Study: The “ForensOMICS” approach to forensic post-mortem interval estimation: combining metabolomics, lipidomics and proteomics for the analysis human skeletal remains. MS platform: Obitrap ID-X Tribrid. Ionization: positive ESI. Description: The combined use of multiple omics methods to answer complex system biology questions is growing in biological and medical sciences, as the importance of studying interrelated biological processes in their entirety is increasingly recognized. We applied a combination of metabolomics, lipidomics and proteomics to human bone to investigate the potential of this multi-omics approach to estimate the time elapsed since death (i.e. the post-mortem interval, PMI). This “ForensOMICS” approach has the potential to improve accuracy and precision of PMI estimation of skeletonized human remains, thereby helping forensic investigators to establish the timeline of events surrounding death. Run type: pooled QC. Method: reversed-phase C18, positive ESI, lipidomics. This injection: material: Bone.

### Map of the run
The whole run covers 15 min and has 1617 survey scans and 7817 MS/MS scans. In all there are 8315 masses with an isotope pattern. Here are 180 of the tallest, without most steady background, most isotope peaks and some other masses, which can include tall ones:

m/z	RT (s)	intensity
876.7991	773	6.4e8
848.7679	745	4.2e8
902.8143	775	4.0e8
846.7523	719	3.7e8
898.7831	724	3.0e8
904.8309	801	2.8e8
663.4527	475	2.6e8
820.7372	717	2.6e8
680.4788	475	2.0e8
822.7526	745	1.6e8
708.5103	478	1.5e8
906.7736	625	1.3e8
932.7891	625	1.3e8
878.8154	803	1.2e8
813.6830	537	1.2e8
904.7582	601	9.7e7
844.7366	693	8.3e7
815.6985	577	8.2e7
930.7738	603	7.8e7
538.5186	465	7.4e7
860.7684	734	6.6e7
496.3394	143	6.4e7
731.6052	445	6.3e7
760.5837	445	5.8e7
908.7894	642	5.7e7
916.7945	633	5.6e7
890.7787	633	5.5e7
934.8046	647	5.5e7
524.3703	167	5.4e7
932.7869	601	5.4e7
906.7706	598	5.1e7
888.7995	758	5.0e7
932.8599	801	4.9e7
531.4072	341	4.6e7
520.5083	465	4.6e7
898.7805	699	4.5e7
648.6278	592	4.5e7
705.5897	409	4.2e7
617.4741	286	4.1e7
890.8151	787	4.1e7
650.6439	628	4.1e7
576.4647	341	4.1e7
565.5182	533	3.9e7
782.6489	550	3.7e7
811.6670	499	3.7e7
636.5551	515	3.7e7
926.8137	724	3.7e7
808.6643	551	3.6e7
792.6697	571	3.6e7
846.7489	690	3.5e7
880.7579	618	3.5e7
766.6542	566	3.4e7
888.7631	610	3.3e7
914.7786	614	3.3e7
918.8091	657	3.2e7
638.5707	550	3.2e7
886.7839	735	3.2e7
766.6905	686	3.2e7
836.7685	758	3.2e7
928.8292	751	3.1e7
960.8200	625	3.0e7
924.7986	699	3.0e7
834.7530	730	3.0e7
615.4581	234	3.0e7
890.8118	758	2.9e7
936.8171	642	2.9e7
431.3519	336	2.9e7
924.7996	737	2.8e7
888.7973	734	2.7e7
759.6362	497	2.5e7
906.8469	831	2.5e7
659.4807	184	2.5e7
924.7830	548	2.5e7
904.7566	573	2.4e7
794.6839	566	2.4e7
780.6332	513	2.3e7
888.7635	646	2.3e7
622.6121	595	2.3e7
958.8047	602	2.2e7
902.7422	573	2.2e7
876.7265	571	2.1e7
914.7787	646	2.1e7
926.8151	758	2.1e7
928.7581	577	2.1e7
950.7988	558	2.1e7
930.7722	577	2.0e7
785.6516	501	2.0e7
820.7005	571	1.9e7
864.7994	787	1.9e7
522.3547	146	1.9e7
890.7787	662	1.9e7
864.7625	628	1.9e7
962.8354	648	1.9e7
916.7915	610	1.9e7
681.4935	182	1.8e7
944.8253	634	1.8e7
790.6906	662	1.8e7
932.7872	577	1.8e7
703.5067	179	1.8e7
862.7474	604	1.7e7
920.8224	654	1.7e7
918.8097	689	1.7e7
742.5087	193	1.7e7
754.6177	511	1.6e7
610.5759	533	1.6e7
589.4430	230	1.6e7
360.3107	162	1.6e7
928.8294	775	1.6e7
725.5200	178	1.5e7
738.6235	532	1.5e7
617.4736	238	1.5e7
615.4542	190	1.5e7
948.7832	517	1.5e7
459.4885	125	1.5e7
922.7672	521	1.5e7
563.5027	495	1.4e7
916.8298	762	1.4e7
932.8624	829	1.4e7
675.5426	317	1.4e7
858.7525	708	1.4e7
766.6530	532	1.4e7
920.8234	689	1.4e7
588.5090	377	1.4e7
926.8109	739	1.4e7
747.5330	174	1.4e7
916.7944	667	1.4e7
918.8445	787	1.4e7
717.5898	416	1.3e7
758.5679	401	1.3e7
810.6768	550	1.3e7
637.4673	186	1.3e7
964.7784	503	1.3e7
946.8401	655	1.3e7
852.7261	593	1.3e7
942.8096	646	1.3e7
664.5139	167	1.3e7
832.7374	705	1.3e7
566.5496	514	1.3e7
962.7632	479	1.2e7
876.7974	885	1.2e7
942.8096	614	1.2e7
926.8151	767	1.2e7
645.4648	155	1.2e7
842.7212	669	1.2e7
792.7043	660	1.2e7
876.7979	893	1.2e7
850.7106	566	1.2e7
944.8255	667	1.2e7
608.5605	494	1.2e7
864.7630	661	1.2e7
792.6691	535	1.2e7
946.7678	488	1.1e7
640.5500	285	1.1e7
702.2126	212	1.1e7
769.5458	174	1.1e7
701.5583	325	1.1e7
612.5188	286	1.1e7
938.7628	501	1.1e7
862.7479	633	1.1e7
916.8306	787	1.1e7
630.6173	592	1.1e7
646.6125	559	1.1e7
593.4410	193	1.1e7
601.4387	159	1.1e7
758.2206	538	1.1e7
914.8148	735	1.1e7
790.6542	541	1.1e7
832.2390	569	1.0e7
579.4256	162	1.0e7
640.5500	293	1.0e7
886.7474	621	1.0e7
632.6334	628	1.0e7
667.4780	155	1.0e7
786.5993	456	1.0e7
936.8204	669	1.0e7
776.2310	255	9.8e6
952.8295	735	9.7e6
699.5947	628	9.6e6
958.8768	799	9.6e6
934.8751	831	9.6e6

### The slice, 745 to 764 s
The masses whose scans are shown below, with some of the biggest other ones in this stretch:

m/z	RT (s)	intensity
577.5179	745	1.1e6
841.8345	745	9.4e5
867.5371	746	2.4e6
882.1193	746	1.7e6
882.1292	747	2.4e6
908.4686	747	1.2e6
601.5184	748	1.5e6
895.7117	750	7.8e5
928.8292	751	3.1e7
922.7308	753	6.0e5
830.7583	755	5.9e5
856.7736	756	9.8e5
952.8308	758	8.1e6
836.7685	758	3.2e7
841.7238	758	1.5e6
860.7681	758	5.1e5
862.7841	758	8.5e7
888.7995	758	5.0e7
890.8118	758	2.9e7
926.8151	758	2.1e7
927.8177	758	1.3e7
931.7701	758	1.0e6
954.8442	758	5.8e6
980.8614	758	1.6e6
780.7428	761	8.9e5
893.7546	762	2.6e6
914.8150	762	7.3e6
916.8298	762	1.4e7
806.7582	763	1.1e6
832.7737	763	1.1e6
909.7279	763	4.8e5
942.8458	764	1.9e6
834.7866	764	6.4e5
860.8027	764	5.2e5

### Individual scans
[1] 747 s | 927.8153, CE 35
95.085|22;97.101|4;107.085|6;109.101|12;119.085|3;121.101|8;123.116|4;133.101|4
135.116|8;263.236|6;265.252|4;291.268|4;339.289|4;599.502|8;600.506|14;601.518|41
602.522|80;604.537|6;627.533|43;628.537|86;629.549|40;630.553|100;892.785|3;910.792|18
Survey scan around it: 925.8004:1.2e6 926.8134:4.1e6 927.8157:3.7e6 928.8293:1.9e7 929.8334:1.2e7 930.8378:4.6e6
The ion is C59H108NO6+. The selected precursor is its M+1 isotope peak.

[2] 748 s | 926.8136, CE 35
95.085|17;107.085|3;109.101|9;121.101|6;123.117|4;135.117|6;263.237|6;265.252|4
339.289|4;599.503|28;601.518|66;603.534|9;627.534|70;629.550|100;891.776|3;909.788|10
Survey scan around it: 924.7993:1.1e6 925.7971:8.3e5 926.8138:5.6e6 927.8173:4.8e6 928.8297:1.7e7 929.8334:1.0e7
triacylglycerol; TG 56:5; C59H104O6; [M+NH4]+.
Assigned peaks:
- 95.085: C7H11+
- 109.101: C8H13+
- 121.101: C9H13+
- 123.117: C9H15+
- 135.117: C10H15+
- 263.237: C18H31O+
- 599.503: C39H67O4+
- 601.518: C39H69O4+
- 603.534: C39H71O4+
- 627.534: C41H71O4+
- 629.550: C41H73O4+
- 909.788: C59H105O6+ (NH3 lost)

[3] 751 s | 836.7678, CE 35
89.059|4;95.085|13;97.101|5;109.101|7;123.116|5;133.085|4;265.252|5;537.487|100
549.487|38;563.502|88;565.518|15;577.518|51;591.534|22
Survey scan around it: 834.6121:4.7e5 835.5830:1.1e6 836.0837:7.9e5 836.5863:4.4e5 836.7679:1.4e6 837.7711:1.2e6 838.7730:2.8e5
Lipid: TG 49:1 (C52H98O6, [M+NH4]+).
Assigned peaks:
- 95.085: C7H11+
- 97.101: C7H13+
- 109.101: C8H13+
- 123.116: C9H15+
- 265.252: C18H33O+
- 537.487: C34H65O4+
- 549.487: C35H65O4+
- 563.502: C36H67O4+
- 565.518: C36H69O4+
- 577.518: C37H69O4+
- 591.534: C38H71O4+

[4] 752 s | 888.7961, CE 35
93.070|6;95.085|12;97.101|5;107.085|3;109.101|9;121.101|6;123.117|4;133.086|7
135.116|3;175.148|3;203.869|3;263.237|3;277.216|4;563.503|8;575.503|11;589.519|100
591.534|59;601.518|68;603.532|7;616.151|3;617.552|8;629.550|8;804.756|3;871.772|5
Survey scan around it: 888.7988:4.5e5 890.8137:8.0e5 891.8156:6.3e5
Lipid: TG 53:3 (C56H102O6, [M+NH4]+).
Assigned peaks:
- 93.070: C7H9+
- 95.085: C7H11+
- 97.101: C7H13+
- 109.101: C8H13+
- 121.101: C9H13+
- 277.216: C18H29O2+
- 563.503: C36H67O4+
- 575.503: C37H67O4+
- 589.519: C38H69O4+
- 591.534: C38H71O4+
- 601.518: C39H69O4+
- 603.532: C39H71O4+
- 629.550: C41H73O4+
- 871.772: C56H103O6+ (NH3 lost)

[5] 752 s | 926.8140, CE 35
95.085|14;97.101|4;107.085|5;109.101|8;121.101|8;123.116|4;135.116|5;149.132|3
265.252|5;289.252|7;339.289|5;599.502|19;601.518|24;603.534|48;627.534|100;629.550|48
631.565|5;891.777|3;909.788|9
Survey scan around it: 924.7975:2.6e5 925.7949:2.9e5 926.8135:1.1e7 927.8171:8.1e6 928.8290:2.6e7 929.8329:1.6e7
Lipid: TG 56:5 (C59H104O6, [M+NH4]+).
Assigned peaks:
- 95.085: C7H11+
- 107.085: C8H11+
- 109.101: C8H13+
- 121.101: C9H13+
- 135.116: C10H15+
- 265.252: C18H33O+
- 289.252: C20H33O+
- 339.289: C21H39O3+
- 599.502: C39H67O4+
- 601.518: C39H69O4+
- 603.534: C39H71O4+
- 627.534: C41H71O4+
- 629.550: C41H73O4+
- 631.565: C41H75O4+
- 909.788: C59H105O6+ (NH3 lost)

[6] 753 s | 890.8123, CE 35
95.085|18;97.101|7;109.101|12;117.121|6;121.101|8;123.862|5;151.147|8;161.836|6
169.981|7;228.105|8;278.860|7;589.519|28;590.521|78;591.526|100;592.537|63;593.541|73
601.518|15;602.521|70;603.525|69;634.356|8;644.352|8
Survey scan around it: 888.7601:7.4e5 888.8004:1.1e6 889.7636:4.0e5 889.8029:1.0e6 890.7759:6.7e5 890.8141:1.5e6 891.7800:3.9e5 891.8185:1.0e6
The ion is C56H108NO6+.

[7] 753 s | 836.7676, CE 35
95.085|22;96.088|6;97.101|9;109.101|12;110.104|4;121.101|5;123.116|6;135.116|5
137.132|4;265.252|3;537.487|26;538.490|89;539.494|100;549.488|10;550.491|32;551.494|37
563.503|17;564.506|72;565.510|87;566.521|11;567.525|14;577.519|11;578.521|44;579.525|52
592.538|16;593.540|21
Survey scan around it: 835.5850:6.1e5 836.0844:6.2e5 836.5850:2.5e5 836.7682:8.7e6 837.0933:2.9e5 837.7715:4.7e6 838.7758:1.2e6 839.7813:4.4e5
Lipid: TG 49:1 (C52H98O6, [M+NH4]+). Sum composition; the individual chains are not resolved.
Assigned peaks:
- 95.085: C7H11+
- 97.101: C7H13+
- 109.101: C8H13+
- 121.101: C9H13+
- 123.116: C9H15+
- 135.116: C10H15+
- 537.487: C34H65O4+
- 549.488: C35H65O4+
- 563.503: C36H67O4+
- 577.519: C37H69O4+

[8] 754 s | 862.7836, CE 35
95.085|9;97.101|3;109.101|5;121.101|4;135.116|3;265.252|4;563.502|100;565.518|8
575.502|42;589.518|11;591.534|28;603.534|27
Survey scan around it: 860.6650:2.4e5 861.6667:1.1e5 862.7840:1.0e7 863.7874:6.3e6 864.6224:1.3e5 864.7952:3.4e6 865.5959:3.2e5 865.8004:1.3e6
Lipid: TG 51:2 (C54H100O6, [M+NH4]+).
Assigned peaks:
- 95.085: C7H11+
- 109.101: C8H13+
- 563.502: C36H67O4+
- 565.518: C36H69O4+
- 575.502: C37H67O4+
- 589.518: C38H69O4+
- 591.534: C38H71O4+
- 603.534: C39H71O4+

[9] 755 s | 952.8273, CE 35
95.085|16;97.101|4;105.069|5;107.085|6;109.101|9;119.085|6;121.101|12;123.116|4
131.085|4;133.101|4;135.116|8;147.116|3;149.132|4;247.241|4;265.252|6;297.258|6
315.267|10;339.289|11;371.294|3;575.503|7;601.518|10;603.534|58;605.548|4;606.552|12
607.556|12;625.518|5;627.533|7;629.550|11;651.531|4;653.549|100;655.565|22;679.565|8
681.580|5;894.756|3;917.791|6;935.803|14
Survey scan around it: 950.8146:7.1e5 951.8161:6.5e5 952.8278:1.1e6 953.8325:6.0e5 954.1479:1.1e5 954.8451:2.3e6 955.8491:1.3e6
Ion C61H110NO6+, likely [M+NH4]+ of C61H106O6; structure open. Class: Glycerolipids.
Assigned peaks:
- 95.085: C7H11+
- 97.101: C7H13+
- 105.069: C8H9+
- 107.085: C8H11+
- 109.101: C8H13+
- 119.085: C9H11+
- 121.101: C9H13+
- 131.085: C10H11+
- 135.116: C10H15+
- 149.132: C11H17+
- 247.241: C18H31+
- 265.252: C18H33O+
- 297.258: C22H33+
- 315.267: C22H35O+
- 339.289: C21H39O3+
- 575.503: C37H67O4+
- 601.518: C39H69O4+
- 603.534: C39H71O4+
- 605.548: C39H73O4+
- 625.518: C41H69O4+
- 627.533: C41H71O4+
- 629.550: C41H73O4+
- 651.531: C43H71O4+
- 653.549: C43H73O4+
- 655.565: C43H75O4+
- 679.565: C45H75O4+
- 681.580: C45H77O4+
- 917.791: C61H105O5+ (H2O + NH3 lost)
- 935.803: C61H107O6+ (NH3 lost)

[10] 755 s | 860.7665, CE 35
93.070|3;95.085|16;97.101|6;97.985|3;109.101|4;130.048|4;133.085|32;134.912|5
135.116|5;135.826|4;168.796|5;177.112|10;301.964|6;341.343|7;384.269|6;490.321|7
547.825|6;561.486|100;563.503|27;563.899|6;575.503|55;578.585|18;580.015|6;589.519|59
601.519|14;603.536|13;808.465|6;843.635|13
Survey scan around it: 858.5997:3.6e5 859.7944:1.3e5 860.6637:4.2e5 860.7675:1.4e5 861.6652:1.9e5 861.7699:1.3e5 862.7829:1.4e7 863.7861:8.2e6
Ion C54H102NO6+, likely [M+NH4]+ of C54H98O6; structure open. Class: Glycerolipids.
Assigned peaks:
- 95.085: C7H11+
- 97.101: C7H13+
- 109.101: C8H13+
- 135.116: C10H15+
- 561.486: C36H65O4+
- 563.503: C36H67O4+
- 575.503: C37H67O4+
- 578.585: C38H76NO2+
- 589.519: C38H69O4+
- 601.519: C39H69O4+

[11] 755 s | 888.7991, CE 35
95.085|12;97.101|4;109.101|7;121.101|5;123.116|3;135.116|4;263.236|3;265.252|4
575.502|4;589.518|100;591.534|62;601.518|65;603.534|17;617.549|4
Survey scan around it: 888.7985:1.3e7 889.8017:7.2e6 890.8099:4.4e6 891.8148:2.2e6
Lipid: TG 53:3 (C56H102O6, [M+NH4]+).
Assigned peaks:
- 95.085: C7H11+
- 109.101: C8H13+
- 121.101: C9H13+
- 135.116: C10H15+
- 589.518: C38H69O4+
- 591.534: C38H71O4+
- 601.518: C39H69O4+
- 603.534: C39H71O4+

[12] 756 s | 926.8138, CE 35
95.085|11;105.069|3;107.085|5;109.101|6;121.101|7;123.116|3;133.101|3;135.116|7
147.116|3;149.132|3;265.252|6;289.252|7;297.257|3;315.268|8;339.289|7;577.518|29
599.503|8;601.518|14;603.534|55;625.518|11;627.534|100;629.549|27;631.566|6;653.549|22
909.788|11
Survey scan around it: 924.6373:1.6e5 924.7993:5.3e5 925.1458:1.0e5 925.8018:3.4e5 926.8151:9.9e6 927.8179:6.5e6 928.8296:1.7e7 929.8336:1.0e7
Lipid: TG 56:5 (C59H104O6, [M+NH4]+). Only the total of carbons and double bonds is known.
Assigned peaks:
- 95.085: C7H11+
- 107.085: C8H11+
- 109.101: C8H13+
- 121.101: C9H13+
- 135.116: C10H15+
- 265.252: C18H33O+
- 289.252: C20H33O+
- 315.268: C22H35O+
- 339.289: C21H39O3+
- 577.518: C37H69O4+
- 599.503: C39H67O4+
- 601.518: C39H69O4+
- 603.534: C39H71O4+
- 625.518: C41H69O4+
- 627.534: C41H71O4+
- 629.549: C41H73O4+
- 631.566: C41H75O4+
- 653.549: C43H73O4+
- 909.788: C59H105O6+ (NH3 lost)

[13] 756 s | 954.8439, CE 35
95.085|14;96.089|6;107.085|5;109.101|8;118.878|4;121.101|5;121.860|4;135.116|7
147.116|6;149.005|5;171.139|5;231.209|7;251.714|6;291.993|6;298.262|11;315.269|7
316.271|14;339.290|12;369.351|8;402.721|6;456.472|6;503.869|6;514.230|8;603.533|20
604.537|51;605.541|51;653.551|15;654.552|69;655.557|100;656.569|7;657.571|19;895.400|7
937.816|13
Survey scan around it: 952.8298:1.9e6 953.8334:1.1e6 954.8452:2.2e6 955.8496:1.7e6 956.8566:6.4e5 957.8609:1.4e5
The ion is C61H112NO6+.

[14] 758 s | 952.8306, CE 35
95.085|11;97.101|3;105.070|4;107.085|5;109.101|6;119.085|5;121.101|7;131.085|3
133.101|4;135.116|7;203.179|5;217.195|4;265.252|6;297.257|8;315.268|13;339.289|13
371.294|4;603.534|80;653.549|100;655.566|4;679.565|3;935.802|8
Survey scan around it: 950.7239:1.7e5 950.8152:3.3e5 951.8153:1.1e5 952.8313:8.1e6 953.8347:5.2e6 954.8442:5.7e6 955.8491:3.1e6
triacylglycerol; TG 58:6; C61H106O6; [M+NH4]+. Only the total of carbons and double bonds is known.
Assigned peaks:
- 95.085: C7H11+
- 107.085: C8H11+
- 109.101: C8H13+
- 119.085: C9H11+
- 121.101: C9H13+
- 133.101: C10H13+
- 135.116: C10H15+
- 203.179: C15H23+
- 265.252: C18H33O+
- 297.257: C22H33+
- 315.268: C22H35O+
- 339.289: C21H39O3+
- 603.534: C39H71O4+
- 653.549: C43H73O4+
- 655.566: C43H75O4+
- 935.802: C61H107O6+ (NH3 lost)

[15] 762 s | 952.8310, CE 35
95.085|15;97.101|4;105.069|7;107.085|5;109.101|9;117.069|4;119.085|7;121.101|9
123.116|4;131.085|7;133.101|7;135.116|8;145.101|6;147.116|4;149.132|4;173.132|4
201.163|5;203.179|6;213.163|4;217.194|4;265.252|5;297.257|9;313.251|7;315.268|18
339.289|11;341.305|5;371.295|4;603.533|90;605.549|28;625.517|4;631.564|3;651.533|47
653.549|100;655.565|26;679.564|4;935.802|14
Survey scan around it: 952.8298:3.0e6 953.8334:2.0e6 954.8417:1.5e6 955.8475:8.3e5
[M+NH4]+ of TG 58:6, C61H106O6 (rule-based lipid annotation). Only the total of carbons and double bonds is known.
Assigned peaks:
- 95.085: C7H11+
- 97.101: C7H13+
- 105.069: C8H9+
- 107.085: C8H11+
- 109.101: C8H13+
- 119.085: C9H11+
- 121.101: C9H13+
- 123.116: C9H15+
- 131.085: C10H11+
- 133.101: C10H13+
- 135.116: C10H15+
- 145.101: C11H13+
- 149.132: C11H17+
- 201.163: C15H21+
- 203.179: C15H23+
- 217.194: C16H25+
- 265.252: C18H33O+
- 297.257: C22H33+
- 313.251: C22H33O+
- 315.268: C22H35O+
- 339.289: C21H39O3+
- 341.305: C21H41O3+
- 603.533: C39H71O4+
- 605.549: C39H73O4+
- 625.517: C41H69O4+
- 651.533: C43H71O4+
- 653.549: C43H73O4+
- 655.565: C43H75O4+
- 935.802: C61H107O6+ (NH3 lost)

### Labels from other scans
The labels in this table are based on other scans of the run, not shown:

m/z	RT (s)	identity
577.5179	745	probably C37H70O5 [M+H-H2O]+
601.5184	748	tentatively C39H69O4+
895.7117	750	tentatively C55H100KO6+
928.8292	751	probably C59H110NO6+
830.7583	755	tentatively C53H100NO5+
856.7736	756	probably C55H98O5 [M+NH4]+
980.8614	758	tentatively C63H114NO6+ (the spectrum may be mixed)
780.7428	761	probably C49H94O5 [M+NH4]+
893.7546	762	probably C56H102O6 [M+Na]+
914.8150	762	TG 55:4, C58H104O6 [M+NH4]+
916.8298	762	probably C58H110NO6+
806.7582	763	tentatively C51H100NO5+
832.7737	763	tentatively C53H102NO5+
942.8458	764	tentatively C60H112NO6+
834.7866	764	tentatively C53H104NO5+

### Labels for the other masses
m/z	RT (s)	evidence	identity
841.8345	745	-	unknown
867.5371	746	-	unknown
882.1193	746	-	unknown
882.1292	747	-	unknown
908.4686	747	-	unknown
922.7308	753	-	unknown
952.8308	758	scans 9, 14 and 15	TG 58:6, C61H106O6 [M+NH4]+
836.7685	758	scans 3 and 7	TG 49:1, C52H98O6 [M+NH4]+
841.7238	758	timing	probably [M+Na]+ of the molecule that gives 836.7685 (TG 49:1)
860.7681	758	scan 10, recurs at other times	probably C54H98O6 [M+NH4]+ (perhaps background, or a peak's tail)
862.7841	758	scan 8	TG 51:2, C54H100O6 [M+NH4]+
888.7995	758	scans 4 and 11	TG 53:3, C56H102O6 [M+NH4]+
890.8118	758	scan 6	probably C56H108NO6+
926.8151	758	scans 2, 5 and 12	TG 56:5, C59H104O6 [M+NH4]+
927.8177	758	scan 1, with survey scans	probably an isotope peak of 926.8151
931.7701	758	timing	probably [M+Na]+ of the molecule that gives 926.8151 (TG 56:5)
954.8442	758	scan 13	probably C61H112NO6+
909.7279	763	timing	probably [M+K]+ of the molecule that gives 893.7546 (C56H102O6)
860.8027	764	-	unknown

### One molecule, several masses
- At 758 s, 2 masses probably come from one molecule, TG 49:1 (C52H98O6): 836.7685 [M+NH4]+ and 841.7238 [M+Na]+.
- At 758 s, 2 masses probably come from one molecule, TG 56:5 (C59H104O6): 926.8151 [M+NH4]+ and 931.7701 [M+Na]+.
- At 762 s, 2 masses probably come from one molecule, C56H102O6: 893.7546 [M+Na]+ and 909.7279 [M+K]+.